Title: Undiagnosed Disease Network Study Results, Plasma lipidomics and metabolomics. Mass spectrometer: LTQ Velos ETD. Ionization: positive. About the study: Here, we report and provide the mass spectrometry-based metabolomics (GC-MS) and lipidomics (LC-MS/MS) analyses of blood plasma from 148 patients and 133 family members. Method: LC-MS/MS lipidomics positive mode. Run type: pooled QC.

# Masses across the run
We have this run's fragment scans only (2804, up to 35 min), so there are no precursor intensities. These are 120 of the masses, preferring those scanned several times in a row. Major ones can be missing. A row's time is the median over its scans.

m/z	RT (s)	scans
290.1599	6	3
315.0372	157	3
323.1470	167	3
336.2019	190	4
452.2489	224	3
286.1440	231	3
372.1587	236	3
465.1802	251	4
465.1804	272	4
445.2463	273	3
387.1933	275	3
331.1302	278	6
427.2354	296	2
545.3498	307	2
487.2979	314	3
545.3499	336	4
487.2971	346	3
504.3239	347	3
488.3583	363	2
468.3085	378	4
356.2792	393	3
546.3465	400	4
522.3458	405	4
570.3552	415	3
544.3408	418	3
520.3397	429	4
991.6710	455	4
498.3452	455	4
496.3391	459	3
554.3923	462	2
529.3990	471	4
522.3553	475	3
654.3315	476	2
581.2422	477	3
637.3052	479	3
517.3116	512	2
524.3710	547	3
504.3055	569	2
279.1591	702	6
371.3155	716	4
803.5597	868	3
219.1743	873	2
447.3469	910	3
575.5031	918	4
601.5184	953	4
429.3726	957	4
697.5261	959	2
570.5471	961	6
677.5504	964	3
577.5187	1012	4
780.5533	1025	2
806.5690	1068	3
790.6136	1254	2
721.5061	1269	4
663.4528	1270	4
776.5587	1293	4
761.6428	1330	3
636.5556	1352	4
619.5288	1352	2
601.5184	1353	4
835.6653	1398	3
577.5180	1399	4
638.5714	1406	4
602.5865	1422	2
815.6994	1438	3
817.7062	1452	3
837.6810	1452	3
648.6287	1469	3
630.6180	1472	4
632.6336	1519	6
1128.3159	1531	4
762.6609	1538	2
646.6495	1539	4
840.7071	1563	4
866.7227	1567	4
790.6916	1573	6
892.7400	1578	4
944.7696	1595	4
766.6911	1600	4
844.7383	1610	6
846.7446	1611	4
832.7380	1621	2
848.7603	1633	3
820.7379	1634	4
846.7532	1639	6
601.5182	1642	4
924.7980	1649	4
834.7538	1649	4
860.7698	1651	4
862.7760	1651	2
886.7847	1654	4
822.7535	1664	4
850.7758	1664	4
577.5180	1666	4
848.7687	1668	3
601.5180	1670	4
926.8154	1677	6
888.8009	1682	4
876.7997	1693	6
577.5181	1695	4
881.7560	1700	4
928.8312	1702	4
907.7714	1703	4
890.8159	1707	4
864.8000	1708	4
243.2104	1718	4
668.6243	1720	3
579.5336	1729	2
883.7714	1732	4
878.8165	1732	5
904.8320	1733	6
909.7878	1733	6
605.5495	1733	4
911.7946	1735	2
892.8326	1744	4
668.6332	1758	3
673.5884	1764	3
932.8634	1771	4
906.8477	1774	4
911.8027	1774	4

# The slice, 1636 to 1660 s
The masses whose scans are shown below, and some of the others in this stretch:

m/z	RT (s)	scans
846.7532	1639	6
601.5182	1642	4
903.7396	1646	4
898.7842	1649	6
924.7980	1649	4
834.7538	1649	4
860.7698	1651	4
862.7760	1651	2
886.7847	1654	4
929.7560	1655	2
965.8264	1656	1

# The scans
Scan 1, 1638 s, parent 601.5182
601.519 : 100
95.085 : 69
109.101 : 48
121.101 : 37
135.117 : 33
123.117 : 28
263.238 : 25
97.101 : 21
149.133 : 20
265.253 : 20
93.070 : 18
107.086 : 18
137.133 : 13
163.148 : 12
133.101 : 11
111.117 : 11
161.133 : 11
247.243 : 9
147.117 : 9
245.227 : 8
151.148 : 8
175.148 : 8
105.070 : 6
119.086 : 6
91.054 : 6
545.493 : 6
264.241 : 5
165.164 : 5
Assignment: Ion formula probably C39H69O4+.
Annotated peaks:
601.519: C39H69O4+ (precursor)
545.493: C36H65O3+ (loss of C3H4O)
265.253: C18H33O+
263.238: C18H31O+
247.243: C18H31+
245.227: C18H29+
175.148: C13H19+
165.164: C12H21+
163.148: C12H19+
161.133: C12H17+
151.148: C11H19+
149.133: C11H17+
147.117: C11H15+
137.133: C10H17+
135.117: C10H15+
133.101: C10H13+
123.117: C9H15+
121.101: C9H13+
119.086: C9H11+
111.117: C8H15+
109.101: C8H13+
107.086: C8H11+
105.070: C8H9+
97.101: C7H13+
95.085: C7H11+
93.070: C7H9+
91.054: C7H7+

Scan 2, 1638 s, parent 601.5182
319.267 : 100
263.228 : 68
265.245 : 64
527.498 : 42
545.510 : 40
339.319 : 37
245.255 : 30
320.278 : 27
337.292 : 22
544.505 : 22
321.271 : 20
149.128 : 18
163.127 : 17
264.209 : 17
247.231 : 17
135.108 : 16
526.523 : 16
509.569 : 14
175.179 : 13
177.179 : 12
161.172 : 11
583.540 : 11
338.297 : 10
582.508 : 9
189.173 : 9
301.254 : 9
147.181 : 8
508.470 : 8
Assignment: Ion formula probably C39H69O4+. This scan alone may not settle the call. Some main peaks are unassigned, so the spectrum may be mixed.

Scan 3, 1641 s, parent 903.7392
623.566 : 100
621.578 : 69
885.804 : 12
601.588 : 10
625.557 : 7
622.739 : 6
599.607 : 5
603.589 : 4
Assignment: Ion formula probably C57H100NaO6+. Another ion of the same compound would help confirm this.

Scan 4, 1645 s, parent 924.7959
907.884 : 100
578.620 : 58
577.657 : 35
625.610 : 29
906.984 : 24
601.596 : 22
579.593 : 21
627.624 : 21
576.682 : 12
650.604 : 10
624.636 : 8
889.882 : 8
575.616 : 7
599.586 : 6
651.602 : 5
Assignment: Ion formula probably C59H106NO6+. This scan alone may not settle the call.

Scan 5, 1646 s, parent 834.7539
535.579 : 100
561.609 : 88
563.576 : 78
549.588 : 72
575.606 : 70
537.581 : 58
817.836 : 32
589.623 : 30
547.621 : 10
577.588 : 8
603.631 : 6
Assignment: Ion formula probably C52H100NO6+. This scan alone may not settle the call.

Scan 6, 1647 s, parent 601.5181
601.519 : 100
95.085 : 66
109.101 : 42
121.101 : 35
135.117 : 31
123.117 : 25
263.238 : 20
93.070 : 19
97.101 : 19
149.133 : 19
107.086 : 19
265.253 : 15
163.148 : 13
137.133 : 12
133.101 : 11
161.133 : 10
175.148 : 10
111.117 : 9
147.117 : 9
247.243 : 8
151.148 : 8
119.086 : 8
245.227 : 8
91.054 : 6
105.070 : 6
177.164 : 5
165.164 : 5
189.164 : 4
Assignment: Ion formula probably C39H69O4+.
Annotated peaks:
601.519: C39H69O4+ (precursor)
265.253: C18H33O+
263.238: C18H31O+
247.243: C18H31+
245.227: C18H29+
189.164: C14H21+
177.164: C13H21+
175.148: C13H19+
165.164: C12H21+
163.148: C12H19+
161.133: C12H17+
151.148: C11H19+
149.133: C11H17+
147.117: C11H15+
137.133: C10H17+
135.117: C10H15+
133.101: C10H13+
123.117: C9H15+
121.101: C9H13+
119.086: C9H11+
111.117: C8H15+
109.101: C8H13+
107.086: C8H11+
105.070: C8H9+
97.101: C7H13+
95.085: C7H11+
93.070: C7H9+
91.054: C7H7+

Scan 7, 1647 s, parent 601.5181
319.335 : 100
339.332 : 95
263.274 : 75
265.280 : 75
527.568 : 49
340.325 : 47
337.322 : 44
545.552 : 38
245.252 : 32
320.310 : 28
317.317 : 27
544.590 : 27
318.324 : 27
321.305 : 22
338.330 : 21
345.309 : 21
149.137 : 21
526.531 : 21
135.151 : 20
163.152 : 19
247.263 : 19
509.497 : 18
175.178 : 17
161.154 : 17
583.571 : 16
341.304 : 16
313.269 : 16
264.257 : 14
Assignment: Ion formula probably C39H69O4+. This scan alone may not settle the call. Some main peaks are unassigned, so the spectrum may be mixed.

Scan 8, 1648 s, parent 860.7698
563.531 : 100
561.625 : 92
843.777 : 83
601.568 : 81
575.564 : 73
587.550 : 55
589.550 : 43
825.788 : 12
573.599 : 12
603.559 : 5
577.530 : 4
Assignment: Ion formula probably C54H102NO6+.

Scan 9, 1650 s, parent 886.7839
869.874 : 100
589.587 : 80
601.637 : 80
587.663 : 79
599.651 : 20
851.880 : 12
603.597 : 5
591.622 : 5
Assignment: Ion formula probably C56H104NO6+.

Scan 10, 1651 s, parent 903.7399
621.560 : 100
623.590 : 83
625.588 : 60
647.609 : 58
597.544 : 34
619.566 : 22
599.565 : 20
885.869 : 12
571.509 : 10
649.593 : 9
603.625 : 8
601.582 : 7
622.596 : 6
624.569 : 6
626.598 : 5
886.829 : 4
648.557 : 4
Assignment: C57H100NaO6+; most likely C57H100O6 as [M+Na]+. No structure assigned. Class: Glycerolipids. This scan alone may not settle the call.
Annotated peaks:
647.609: C44H80NaO+
625.588: C41H78NaO2+
597.544: C37H73O5+
571.509: C38H67O3+

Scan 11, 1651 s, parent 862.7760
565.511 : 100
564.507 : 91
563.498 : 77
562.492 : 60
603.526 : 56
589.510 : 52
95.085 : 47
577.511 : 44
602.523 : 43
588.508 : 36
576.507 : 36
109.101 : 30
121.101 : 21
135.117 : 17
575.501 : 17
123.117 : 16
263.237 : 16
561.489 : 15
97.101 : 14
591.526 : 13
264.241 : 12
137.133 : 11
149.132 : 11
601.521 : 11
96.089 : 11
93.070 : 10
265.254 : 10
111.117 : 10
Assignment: Ion formula probably C54H102NO6+. What was isolated is the M+2 isotope of that ion.

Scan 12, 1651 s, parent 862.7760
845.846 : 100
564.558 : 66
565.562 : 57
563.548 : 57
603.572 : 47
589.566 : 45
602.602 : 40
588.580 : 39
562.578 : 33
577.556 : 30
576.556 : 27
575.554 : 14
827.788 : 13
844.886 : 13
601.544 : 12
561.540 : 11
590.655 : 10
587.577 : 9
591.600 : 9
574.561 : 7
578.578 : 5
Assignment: Composition C54H102NO6+; not identified further. What was isolated is the M+2 isotope of that ion.

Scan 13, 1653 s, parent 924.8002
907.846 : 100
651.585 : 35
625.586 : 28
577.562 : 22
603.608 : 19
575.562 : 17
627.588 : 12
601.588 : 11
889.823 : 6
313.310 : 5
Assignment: Ion formula probably C59H106NO6+.

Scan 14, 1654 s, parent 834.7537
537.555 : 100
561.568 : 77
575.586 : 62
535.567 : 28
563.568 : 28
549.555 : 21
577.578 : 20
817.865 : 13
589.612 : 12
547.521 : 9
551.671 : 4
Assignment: Composition C52H100NO6+; not identified further. This scan alone may not settle the call.

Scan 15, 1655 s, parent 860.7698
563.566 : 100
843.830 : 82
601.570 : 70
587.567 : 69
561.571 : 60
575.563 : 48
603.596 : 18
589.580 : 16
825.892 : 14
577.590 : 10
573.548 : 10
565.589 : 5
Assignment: Composition C54H102NO6+; not identified further. This scan alone may not settle the call.

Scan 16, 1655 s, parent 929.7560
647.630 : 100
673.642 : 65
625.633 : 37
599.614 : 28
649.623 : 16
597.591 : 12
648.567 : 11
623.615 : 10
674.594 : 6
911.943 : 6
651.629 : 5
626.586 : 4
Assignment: Ion formula probably C59H102NaO6+.
Annotated peaks:
649.623: C44H82NaO+
647.630: C41H84NaO3+
623.615: C44H79O+
599.614: C42H79O+

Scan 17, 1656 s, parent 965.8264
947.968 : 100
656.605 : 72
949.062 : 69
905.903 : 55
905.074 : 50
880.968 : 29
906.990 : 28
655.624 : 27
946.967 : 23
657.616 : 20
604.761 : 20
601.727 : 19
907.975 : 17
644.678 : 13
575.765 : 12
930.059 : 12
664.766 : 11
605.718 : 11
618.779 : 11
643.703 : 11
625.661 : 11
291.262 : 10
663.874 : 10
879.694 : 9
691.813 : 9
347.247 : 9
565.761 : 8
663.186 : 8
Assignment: Ion formula probably C61H109N2O6+. Another ion of the same compound would help confirm this.

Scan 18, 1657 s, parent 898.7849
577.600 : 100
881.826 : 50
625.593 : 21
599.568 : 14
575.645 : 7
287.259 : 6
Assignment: Comes out with scan 10, and the two masses fit one molecule, C57H100O6, as [M+Na]+ there and [M+NH4]+ here. That would make the ion C57H104NO6+.

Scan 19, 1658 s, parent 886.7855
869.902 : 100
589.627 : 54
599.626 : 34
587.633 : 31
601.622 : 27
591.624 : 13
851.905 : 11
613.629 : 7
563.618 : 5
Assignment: Ion formula probably C56H104NO6+.

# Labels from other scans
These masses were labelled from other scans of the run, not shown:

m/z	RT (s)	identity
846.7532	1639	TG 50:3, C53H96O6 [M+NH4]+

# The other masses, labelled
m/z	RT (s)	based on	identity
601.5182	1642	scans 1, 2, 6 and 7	tentatively C39H69O4+
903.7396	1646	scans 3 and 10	probably C57H100O6 [M+Na]+
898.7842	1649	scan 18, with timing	probably [M+NH4]+ of the molecule that gives 903.7396 (C57H100O6)
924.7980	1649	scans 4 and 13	tentatively C59H106NO6+
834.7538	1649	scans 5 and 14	tentatively C52H100NO6+
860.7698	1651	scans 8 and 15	tentatively C54H102NO6+
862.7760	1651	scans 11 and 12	perhaps an isotope peak of C54H102NO6+
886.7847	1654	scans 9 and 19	tentatively C56H104NO6+
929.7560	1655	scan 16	tentatively C59H102NaO6+
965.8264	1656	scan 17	tentatively C61H109N2O6+

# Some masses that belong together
- At 1646 s, 2 masses probably come from one molecule, C57H100O6: 903.7396 [M+Na]+ and 898.7842 [M+NH4]+.